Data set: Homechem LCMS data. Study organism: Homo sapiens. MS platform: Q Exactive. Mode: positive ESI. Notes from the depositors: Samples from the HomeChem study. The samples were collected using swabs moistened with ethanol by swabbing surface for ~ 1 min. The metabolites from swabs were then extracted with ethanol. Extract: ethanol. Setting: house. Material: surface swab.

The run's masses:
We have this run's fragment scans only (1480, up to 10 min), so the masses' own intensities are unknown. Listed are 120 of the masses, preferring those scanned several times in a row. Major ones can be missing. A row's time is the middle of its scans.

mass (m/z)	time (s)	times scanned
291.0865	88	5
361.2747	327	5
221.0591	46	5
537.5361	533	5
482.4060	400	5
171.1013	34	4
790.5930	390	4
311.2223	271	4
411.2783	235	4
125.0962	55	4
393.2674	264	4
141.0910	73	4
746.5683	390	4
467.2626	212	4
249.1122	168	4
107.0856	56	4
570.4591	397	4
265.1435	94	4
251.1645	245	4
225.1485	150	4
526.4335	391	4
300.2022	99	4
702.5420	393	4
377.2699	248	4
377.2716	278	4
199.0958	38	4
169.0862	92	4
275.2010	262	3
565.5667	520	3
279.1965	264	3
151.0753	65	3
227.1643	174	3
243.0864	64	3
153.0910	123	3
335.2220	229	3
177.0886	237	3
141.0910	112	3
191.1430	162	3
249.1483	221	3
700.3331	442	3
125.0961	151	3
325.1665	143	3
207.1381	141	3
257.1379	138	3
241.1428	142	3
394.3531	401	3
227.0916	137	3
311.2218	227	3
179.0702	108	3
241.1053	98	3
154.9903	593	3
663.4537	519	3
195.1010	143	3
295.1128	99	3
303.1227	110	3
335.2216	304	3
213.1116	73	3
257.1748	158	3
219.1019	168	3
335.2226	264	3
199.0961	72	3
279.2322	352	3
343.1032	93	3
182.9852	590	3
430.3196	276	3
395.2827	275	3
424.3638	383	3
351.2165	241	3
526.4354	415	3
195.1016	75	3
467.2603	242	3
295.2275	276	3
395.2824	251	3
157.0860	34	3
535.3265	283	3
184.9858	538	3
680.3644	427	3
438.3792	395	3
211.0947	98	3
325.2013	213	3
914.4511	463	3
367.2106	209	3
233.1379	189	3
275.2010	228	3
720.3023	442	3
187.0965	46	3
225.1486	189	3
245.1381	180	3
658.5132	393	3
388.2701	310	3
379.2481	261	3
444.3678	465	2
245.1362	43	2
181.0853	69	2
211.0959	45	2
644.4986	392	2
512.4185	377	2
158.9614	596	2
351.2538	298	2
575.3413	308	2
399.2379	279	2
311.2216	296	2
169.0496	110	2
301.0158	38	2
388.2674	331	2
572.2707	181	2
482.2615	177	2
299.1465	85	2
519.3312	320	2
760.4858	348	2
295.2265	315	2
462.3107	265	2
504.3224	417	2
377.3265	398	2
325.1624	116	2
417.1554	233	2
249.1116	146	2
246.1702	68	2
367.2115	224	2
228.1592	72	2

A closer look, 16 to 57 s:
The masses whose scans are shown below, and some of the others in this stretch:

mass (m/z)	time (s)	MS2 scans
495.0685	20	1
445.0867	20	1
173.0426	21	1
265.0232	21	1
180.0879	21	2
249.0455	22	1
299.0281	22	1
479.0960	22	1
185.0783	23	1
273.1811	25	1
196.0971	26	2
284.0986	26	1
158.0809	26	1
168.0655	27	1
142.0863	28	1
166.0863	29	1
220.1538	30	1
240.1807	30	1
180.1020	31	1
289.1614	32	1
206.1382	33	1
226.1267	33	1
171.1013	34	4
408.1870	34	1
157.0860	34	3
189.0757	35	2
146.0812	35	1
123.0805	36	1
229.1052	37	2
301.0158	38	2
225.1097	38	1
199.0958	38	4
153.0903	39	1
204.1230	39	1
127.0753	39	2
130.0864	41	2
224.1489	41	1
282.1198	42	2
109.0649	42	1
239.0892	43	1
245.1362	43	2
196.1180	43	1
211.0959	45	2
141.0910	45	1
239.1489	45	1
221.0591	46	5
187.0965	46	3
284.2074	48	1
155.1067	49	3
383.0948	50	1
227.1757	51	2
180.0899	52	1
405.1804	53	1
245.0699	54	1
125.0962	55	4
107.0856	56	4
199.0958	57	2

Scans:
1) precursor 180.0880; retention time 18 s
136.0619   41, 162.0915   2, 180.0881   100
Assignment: Ion formula probably C7H10N5O+.
Annotated peaks:
180.0881 precursor
136.0619 C5H6N5+ (loss of C2H4O)
Candidates for C7H9N5O [M+H]+, with the chance of each:
2-(6-aminopurin-9-yl)ethanol, Nc1ncnc2c1ncn2CCO, p=29%
2-(6-imino-7H-purin-1-yl)ethanol, N=c1c2[nH]cnc2ncn1CCO, p=11%
none of these, p=60%

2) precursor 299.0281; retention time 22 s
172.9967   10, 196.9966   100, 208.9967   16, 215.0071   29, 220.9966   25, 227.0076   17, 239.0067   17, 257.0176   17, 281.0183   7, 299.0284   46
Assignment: Precursor loses C2H2O to 257.0176, C2H4O2 to 239.0067.

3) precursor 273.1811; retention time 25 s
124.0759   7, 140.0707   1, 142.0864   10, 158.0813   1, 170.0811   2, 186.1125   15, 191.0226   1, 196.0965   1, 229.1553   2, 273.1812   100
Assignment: The ion is C13H25N2O4+.
Annotated peaks:
273.1812 precursor
229.1553 C11H21N2O3+ (loss of C2H4O)
196.0965 C10H14NO3+
186.1125 C9H16NO3+ (loss of C4H9NO)
170.0811 C8H12NO3+ (loss of C5H13NO)
158.0813 C7H12NO3+ (loss of C6H13NO)
142.0864 C7H12NO2+ (loss of C6H13NO2)
140.0707 C7H10NO2+ (loss of C6H15NO2)
124.0759 C7H10NO+ (loss of C6H15NO3)

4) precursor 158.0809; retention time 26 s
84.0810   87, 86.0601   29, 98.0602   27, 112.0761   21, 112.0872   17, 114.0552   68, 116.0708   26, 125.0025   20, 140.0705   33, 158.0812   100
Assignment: The ion is C7H12NO3+.
Annotated peaks:
158.0812 precursor
140.0705 C7H10NO2+ (loss of H2O)
116.0708 C5H10NO2+ (loss of C2H2O)
114.0552 C5H8NO2+ (loss of C2H4O)
112.0761 C6H10NO+ (loss of CH2O2)
98.0602 C5H8NO+ (loss of C2H4O2)
86.0601 C4H8NO+ (loss of C3H4O2)
84.0810 C5H10N+ (loss of C2H2O3)

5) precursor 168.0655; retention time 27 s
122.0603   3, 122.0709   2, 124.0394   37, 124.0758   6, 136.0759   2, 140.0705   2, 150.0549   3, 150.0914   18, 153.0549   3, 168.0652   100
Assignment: The ion is C8H10NO3+. Possibly formed in the source.
Annotated peaks:
168.0652 precursor
150.0549 C8H8NO2+ (loss of H2O)
140.0705 C7H10NO2+ (loss of CO)
124.0758 C7H10NO+ (loss of CO2)
124.0394 C6H6NO2+ (loss of C2H4O)
122.0603 C7H8NO+ (loss of CH2O2)

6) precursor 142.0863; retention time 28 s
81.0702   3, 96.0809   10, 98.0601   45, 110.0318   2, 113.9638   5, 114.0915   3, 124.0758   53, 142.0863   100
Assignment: The ion is C7H12NO2+.
Annotated peaks:
142.0863 precursor
124.0758 C7H10NO+ (loss of H2O)
114.0915 C6H12NO+ (loss of CO)
98.0601 C5H8NO+ (loss of C2H4O)
96.0809 C6H10N+ (loss of CH2O2)
81.0702 C6H9+ (loss of CH3NO2)

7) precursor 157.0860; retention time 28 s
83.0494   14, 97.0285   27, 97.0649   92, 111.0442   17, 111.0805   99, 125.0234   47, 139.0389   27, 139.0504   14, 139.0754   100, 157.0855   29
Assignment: The ion is C8H13O3+.
Annotated peaks:
157.0855 precursor
139.0754 C8H11O2+ (loss of H2O)
111.0805 C7H11O+ (loss of CH2O2)
111.0442 C6H7O2+ (loss of C2H6O)
97.0649 C6H9O+ (loss of C2H4O2)
97.0285 C5H5O2+ (loss of C3H8O)
83.0494 C5H7O+ (loss of C3H6O2)

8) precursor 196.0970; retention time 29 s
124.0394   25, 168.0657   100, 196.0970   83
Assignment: The ion is C10H14NO3+.
Annotated peaks:
196.0970 precursor
168.0657 C8H10NO3+ (loss of C2H4)
124.0394 C6H6NO2+ (loss of C4H8O)

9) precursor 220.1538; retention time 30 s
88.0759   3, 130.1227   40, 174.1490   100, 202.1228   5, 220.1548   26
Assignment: Likely formula C10H21NO4 ([M+H]+, ion C10H22NO4+). Class: Carboxylic acids and derivatives.
Annotated peaks:
220.1548 precursor
174.1490 C9H20NO2+ (loss of CH2O2)
130.1227 C7H16NO+ (loss of C3H6O3)
Candidates for C10H21NO4 [M+H]+, with the chance of each:
CC(C)CC(C(=O)O)N(CCO)CCO (in silico), p=14%
CCC(C)C(C(=O)O)N(CCO)CCO (in silico), p=5%
none of these, p=81%

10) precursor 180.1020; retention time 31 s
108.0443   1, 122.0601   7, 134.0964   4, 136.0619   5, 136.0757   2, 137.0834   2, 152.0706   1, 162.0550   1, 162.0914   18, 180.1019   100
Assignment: Likely formula C10H13NO2 ([M+H]+, ion C10H14NO2+).
Annotated peaks:
180.1019 precursor
162.0914 C10H12NO+ (loss of H2O)
152.0706 C8H10NO2+ (loss of C2H4)
136.0757 C8H10NO+ (loss of C2H4O)
134.0964 C9H12N+ (loss of CH2O2)
122.0601 C7H8NO+ (loss of C3H6O)
108.0443 C6H6NO+ (loss of C4H8O)
Candidates for C10H13NO2 [M+H]+, with the chance of each:
Maltoxazine, O=C1CCC2=C1N1CCCC1OC2, p=6%
CC(O)=C1CC(=O)C2=C1CCCN2, p=4%
none of these, p=90%

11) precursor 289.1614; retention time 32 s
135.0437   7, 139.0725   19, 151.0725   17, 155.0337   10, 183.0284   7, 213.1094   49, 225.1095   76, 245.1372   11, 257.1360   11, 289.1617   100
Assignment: Precursor loses CH4O to 257.1360.

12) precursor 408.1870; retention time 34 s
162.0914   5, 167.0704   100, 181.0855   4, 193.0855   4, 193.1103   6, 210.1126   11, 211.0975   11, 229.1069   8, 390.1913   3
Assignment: Ion formula probably C17H30NO10+.
Annotated peaks:
229.1069 C11H17O5+ (loss of C6H13NO5)
211.0975 C11H15O4+ (loss of C6H15NO6)
210.1126 C11H16NO3+ (loss of C6H14O7)
167.0704 C9H11O3+
162.0914 C10H12NO+
Candidates for C17H26O10 [M+NH4]+, with the chance of each:
COc1cc(CC(O)CO)cc(OC)c1OC1OC(CO)C(O)C(O)C1O, p=21%
none of these, p=79%

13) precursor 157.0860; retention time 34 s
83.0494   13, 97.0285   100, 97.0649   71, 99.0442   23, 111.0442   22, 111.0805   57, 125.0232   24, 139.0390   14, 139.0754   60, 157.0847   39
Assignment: The ion is C8H13O3+.
Annotated peaks:
157.0847 precursor
139.0754 C8H11O2+ (loss of H2O)
111.0805 C7H11O+ (loss of CH2O2)
111.0442 C6H7O2+ (loss of C2H6O)
99.0442 C5H7O2+ (loss of C3H6O)
97.0649 C6H9O+ (loss of C2H4O2)
97.0285 C5H5O2+ (loss of C3H8O)
83.0494 C5H7O+ (loss of C3H6O2)

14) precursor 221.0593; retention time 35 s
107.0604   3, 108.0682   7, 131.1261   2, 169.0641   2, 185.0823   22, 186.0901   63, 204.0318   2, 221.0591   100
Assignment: Likely formula C10H9ClN4 ([M+H]+, ion C10H10ClN4+).
Annotated peaks:
221.0591 precursor
186.0901 C10H10N4+•
185.0823 C10H9N4+ (loss of HCl)
108.0682 C6H8N2+•
107.0604 C6H7N2+ (loss of C4H3ClN2)
Candidates for C10H9ClN4 [M+H]+, with the chance of each:
4-N-(6-chloropyridazin-3-yl)benzene-1,4-diamine, Nc1ccc(Nc2ccc(Cl)nn2)cc1, p=29%
4-N-(5-chloropyrimidin-2-yl)benzene-1,4-diamine, Nc1ccc(Nc2ncc(Cl)cn2)cc1, p=4%
Nc1ccc(Nc2nccc(Cl)n2)cc1 (in silico), p=3%
none of these, p=64%

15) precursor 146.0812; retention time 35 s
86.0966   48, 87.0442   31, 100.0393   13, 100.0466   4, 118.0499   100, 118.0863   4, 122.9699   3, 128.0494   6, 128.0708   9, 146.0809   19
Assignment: Likely formula C6H11NO3 ([M+H]+, ion C6H12NO3+). Class: Carboxylic acids and derivatives.
Annotated peaks:
146.0809 precursor
128.0708 C6H10NO2+ (loss of H2O)
118.0499 C4H8NO3+ (loss of C2H4)
100.0393 C4H6NO2+ (loss of C2H6O)
87.0442 C4H7O2+ (loss of C2H5NO)

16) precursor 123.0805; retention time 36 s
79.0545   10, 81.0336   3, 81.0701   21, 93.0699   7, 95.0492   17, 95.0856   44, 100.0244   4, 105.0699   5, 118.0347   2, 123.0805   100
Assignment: The ion is C8H11O+.
Annotated peaks:
123.0805 precursor
105.0699 C8H9+ (loss of H2O)
95.0856 C7H11+ (loss of CO)
95.0492 C6H7O+ (loss of C2H4)
93.0699 C7H9+ (loss of CH2O)
81.0701 C6H9+ (loss of C2H2O)
81.0336 C5H5O+ (loss of C3H6)
79.0545 C6H7+ (loss of C2H4O)

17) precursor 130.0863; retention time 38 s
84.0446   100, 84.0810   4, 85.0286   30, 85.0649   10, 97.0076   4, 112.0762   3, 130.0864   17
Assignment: The ion is C6H12NO2+.
Annotated peaks:
130.0864 precursor
85.0649 C5H9O+ (loss of CH3NO)
85.0286 C4H5O2+ (loss of C2H7N)
84.0446 C4H6NO+ (loss of C2H6O)

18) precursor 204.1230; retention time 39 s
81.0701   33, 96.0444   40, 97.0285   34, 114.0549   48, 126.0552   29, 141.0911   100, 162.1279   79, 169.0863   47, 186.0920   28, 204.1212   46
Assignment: The ion is C9H18NO4+.
Annotated peaks:
204.1212 precursor
169.0863 C9H13O3+ (loss of H2O + NH3)
141.0911 C8H13O2+ (loss of CH5NO2)
97.0285 C5H5O2+
81.0701 C6H9+ (loss of C3H9NO4)

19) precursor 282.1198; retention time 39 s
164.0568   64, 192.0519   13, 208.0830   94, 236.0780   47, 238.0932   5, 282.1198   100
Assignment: Likely formula C11H15N5O4 ([M+H]+, ion C11H16N5O4+). Class: Imidazopyrimidines.
Annotated peaks:
282.1198 precursor
238.0932 C9H12N5O3+ (loss of C2H4O)
236.0780 C9H10N5O3+ (loss of C2H6O)
208.0830 C8H10N5O2+ (loss of C3H6O2)
192.0519 C7H6N5O2+ (loss of C4H10O2)
164.0568 C6H6N5O+ (loss of C5H10O3)

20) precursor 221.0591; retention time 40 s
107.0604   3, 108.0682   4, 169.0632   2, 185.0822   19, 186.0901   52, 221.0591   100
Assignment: The ion is C10H10ClN4+.
Annotated peaks:
221.0591 precursor
186.0901 C10H10N4+•
185.0822 C10H9N4+ (loss of HCl)
107.0604 C6H7N2+ (loss of C4H3ClN2)

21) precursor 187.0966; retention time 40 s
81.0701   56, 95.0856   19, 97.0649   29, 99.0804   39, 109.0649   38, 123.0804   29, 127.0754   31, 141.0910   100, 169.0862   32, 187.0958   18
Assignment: The ion is C9H15O4+.
Annotated peaks:
187.0958 precursor
169.0862 C9H13O3+ (loss of H2O)
141.0910 C8H13O2+ (loss of CH2O2)
127.0754 C7H11O2+ (loss of C2H4O2)
123.0804 C8H11O+ (loss of CH2O2 + H2O)
109.0649 C7H9O+ (loss of C2H6O3)
99.0804 C6H11O+ (loss of C3H4O3)
97.0649 C6H9O+ (loss of C3H6O3)
95.0856 C7H11+ (loss of C2H4O4)
81.0701 C6H9+ (loss of C3H6O4)

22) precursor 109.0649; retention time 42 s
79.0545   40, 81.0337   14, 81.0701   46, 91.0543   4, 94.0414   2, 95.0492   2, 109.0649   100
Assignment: The ion is C7H9O+.
Annotated peaks:
109.0649 precursor
95.0492 C6H7O+ (loss of CH2)
91.0543 C7H7+ (loss of H2O)
81.0701 C6H9+ (loss of CO)
81.0337 C5H5O+ (loss of C2H4)
79.0545 C6H7+ (loss of CH2O)

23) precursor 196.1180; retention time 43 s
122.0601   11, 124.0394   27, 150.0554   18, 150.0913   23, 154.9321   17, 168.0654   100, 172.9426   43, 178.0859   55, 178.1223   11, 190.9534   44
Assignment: Ion formula probably C7H18NO5+. This ion alone may not settle the call. Much of the strong signal is not assigned to this ion.

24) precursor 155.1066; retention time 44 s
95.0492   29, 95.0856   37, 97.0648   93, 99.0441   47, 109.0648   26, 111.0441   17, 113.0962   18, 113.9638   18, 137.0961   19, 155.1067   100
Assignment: Likely formula C9H14O2 ([M+H]+, ion C9H15O2+).
Annotated peaks:
155.1067 precursor
137.0961 C9H13O+ (loss of H2O)
113.0962 C7H13O+ (loss of C2H2O)
111.0441 C6H7O2+ (loss of C3H8)
109.0648 C7H9O+ (loss of C2H6O)
99.0441 C5H7O2+ (loss of C4H8)
97.0648 C6H9O+ (loss of C3H6O)
95.0856 C7H11+ (loss of C2H4O2)
95.0492 C6H7O+ (loss of C3H8O)

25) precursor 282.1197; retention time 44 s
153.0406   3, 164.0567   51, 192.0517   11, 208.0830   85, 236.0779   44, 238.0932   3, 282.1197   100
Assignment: Likely formula C11H15N5O4 ([M+H]+, ion C11H16N5O4+). Class: Imidazopyrimidines.
Annotated peaks:
282.1197 precursor
236.0779 C9H10N5O3+ (loss of C2H6O)
208.0830 C8H10N5O2+ (loss of C3H6O2)
192.0517 C7H6N5O2+ (loss of C4H10O2)
164.0567 C6H6N5O+ (loss of C5H10O3)

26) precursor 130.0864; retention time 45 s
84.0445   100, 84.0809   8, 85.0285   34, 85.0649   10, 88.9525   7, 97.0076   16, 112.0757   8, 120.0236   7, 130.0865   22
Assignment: The ion is C6H12NO2+.
Annotated peaks:
130.0865 precursor
112.0757 C6H10NO+ (loss of H2O)
85.0649 C5H9O+ (loss of CH3NO)
85.0285 C4H5O2+ (loss of C2H7N)
84.0809 C5H10N+ (loss of CH2O2)
84.0445 C4H6NO+ (loss of C2H6O)

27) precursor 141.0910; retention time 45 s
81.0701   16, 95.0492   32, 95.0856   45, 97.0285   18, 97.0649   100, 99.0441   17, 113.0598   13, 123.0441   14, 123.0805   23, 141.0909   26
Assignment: The ion is C8H13O2+.
Annotated peaks:
141.0909 precursor
123.0805 C8H11O+ (loss of H2O)
113.0598 C6H9O2+ (loss of C2H4)
99.0441 C5H7O2+ (loss of C3H6)
97.0649 C6H9O+ (loss of C2H4O)
97.0285 C5H5O2+ (loss of C3H8)
95.0856 C7H11+ (loss of CH2O2)
95.0492 C6H7O+ (loss of C2H6O)
81.0701 C6H9+ (loss of C2H4O2)

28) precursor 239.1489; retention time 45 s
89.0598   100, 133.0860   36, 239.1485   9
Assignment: The ion is C10H23O6+. Class: Organooxygen compounds. Possibly formed in the source.
Annotated peaks:
239.1485 precursor
133.0860 C6H13O3+ (loss of C4H10O3)
89.0598 C4H9O2+ (loss of C6H14O4)

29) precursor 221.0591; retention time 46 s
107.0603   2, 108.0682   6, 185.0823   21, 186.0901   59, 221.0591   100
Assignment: Likely formula C10H9ClN4 ([M+H]+, ion C10H10ClN4+).
Annotated peaks:
221.0591 precursor
186.0901 C10H10N4+•
185.0823 C10H9N4+ (loss of HCl)
108.0682 C6H8N2+•
Candidates for C10H9ClN4 [M+H]+, with the chance of each:
4-N-(6-chloropyridazin-3-yl)benzene-1,4-diamine, Nc1ccc(Nc2ccc(Cl)nn2)cc1, p=29%
4-N-(5-chloropyrimidin-2-yl)benzene-1,4-diamine, Nc1ccc(Nc2ncc(Cl)cn2)cc1, p=4%
Nc1ccc(Nc2nccc(Cl)n2)cc1 (in silico), p=3%
none of these, p=64%

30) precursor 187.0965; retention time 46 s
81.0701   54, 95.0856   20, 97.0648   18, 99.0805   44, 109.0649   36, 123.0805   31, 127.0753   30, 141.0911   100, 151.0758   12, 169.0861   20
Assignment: Likely formula C9H14O4 ([M+H]+, ion C9H15O4+).
Annotated peaks:
169.0861 C9H13O3+ (loss of H2O)
151.0758 C9H11O2+ (loss of 2 H2O)
141.0911 C8H13O2+ (loss of CH2O2)
127.0753 C7H11O2+ (loss of C2H4O2)
123.0805 C8H11O+ (loss of CH2O2 + H2O)
109.0649 C7H9O+ (loss of C2H6O3)
99.0805 C6H11O+ (loss of C3H4O3)
97.0648 C6H9O+ (loss of C3H6O3)
95.0856 C7H11+ (loss of C2H4O4)
81.0701 C6H9+ (loss of C3H6O4)

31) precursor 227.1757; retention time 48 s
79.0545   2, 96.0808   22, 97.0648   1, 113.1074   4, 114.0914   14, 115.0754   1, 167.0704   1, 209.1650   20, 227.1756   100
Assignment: The ion is C12H23N2O2+.
Annotated peaks:
227.1756 precursor
209.1650 C12H21N2O+ (loss of H2O)
115.0754 C6H11O2+ (loss of C6H12N2)
114.0914 C6H12NO+ (loss of C6H11NO)
113.1074 C6H13N2+ (loss of C6H10O2)
97.0648 C6H9O+ (loss of C6H14N2O)
96.0808 C6H10N+ (loss of C6H13NO2)
79.0545 C6H7+ (loss of C6H16N2O2)

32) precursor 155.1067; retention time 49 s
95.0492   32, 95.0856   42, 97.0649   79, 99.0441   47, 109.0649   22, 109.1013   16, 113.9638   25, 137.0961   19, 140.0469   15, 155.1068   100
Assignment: Likely formula C9H14O2 ([M+H]+, ion C9H15O2+).
Annotated peaks:
155.1068 precursor
137.0961 C9H13O+ (loss of H2O)
109.1013 C8H13+ (loss of CH2O2)
109.0649 C7H9O+ (loss of C2H6O)
99.0441 C5H7O2+ (loss of C4H8)
97.0649 C6H9O+ (loss of C3H6O)
95.0856 C7H11+ (loss of C2H4O2)
95.0492 C6H7O+ (loss of C3H8O)

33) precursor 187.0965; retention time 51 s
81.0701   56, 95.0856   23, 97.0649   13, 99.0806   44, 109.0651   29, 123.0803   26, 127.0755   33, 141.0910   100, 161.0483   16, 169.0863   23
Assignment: Likely formula C9H14O4 ([M+H]+, ion C9H15O4+).
Annotated peaks:
169.0863 C9H13O3+ (loss of H2O)
141.0910 C8H13O2+ (loss of CH2O2)
127.0755 C7H11O2+ (loss of C2H4O2)
123.0803 C8H11O+ (loss of CH2O2 + H2O)
109.0651 C7H9O+ (loss of C2H6O3)
99.0806 C6H11O+ (loss of C3H4O3)
97.0649 C6H9O+ (loss of C3H6O3)
95.0856 C7H11+ (loss of C2H4O4)
81.0701 C6H9+ (loss of C3H6O4)

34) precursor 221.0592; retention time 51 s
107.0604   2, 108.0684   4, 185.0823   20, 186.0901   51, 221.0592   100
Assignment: Likely formula C10H9ClN4 ([M+H]+, ion C10H10ClN4+).
Annotated peaks:
221.0592 precursor
186.0901 C10H10N4+•
185.0823 C10H9N4+ (loss of HCl)
Candidates for C10H9ClN4 [M+H]+, with the chance of each:
4-N-(6-chloropyridazin-3-yl)benzene-1,4-diamine, Nc1ccc(Nc2ccc(Cl)nn2)cc1, p=29%
4-N-(5-chloropyrimidin-2-yl)benzene-1,4-diamine, Nc1ccc(Nc2ncc(Cl)cn2)cc1, p=4%
Nc1ccc(Nc2nccc(Cl)n2)cc1 (in silico), p=3%
none of these, p=64%

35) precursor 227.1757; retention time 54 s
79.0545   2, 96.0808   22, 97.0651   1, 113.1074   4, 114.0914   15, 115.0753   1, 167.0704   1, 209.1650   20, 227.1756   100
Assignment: The ion is C12H23N2O2+.
Annotated peaks:
227.1756 precursor
209.1650 C12H21N2O+ (loss of H2O)
115.0753 C6H11O2+ (loss of C6H12N2)
114.0914 C6H12NO+ (loss of C6H11NO)
113.1074 C6H13N2+ (loss of C6H10O2)
96.0808 C6H10N+ (loss of C6H13NO2)
79.0545 C6H7+ (loss of C6H16N2O2)

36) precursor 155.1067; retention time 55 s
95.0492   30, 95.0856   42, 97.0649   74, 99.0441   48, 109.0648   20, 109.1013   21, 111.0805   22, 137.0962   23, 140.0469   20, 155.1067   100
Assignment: Likely formula C9H14O2 ([M+H]+, ion C9H15O2+).
Annotated peaks:
155.1067 precursor
137.0962 C9H13O+ (loss of H2O)
111.0805 C7H11O+ (loss of C2H4O)
109.1013 C8H13+ (loss of CH2O2)
109.0648 C7H9O+ (loss of C2H6O)
99.0441 C5H7O2+ (loss of C4H8)
97.0649 C6H9O+ (loss of C3H6O)
95.0856 C7H11+ (loss of C2H4O2)
95.0492 C6H7O+ (loss of C3H8O)

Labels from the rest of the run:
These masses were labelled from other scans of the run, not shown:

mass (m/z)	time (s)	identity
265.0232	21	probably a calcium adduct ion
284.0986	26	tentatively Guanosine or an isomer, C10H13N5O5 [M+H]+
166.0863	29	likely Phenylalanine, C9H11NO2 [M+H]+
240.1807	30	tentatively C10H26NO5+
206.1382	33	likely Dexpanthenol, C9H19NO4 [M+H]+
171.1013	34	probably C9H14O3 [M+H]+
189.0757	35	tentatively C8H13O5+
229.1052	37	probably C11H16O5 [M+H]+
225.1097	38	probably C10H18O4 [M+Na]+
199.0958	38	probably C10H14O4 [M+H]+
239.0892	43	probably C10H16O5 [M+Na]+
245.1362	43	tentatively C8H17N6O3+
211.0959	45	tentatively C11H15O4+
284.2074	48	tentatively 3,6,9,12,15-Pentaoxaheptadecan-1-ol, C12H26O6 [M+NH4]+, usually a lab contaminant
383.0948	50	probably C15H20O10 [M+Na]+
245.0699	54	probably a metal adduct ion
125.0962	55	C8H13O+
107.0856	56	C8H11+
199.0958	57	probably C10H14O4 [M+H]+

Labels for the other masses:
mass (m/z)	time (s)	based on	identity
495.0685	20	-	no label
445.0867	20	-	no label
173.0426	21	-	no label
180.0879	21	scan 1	tentatively C7H10N5O+
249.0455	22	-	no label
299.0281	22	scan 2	no label
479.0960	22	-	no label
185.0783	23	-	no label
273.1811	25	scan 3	C13H25N2O4+
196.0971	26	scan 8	C10H14NO3+
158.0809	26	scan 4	C7H12NO3+
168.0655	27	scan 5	C8H10NO3+
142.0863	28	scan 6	C7H12NO2+
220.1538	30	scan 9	probably C10H21NO4 [M+H]+
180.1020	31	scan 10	probably C10H13NO2 [M+H]+
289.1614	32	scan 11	no label
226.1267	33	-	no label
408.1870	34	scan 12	tentatively C17H30NO10+
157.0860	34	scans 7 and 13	C8H13O3+
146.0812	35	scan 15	probably C6H11NO3 [M+H]+
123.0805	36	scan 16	C8H11O+
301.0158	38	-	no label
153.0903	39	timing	probably [M+H-H2O]+ of the molecule that gives 171.1013 (C9H14O3)
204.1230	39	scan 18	C9H18NO4+
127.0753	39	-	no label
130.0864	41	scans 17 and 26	C6H12NO2+
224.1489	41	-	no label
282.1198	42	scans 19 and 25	probably C11H15N5O4 [M+H]+
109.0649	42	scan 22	C7H9O+
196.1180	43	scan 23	tentatively C7H18NO5+ (the spectrum may be mixed)
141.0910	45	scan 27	C8H13O2+
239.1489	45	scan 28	C10H23O6+
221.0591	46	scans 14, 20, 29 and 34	probably C10H9ClN4 [M+H]+
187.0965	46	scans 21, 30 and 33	probably C9H14O4 [M+H]+
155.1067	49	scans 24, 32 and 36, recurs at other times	probably C9H14O2 [M+H]+ (perhaps background, or a peak's tail)
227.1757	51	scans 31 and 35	C12H23N2O2+
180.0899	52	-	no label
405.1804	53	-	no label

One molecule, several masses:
- At 34 s, 2 masses probably come from one molecule, C9H14O3: 171.1013 [M+H]+ and 153.0903 [M+H-H2O]+.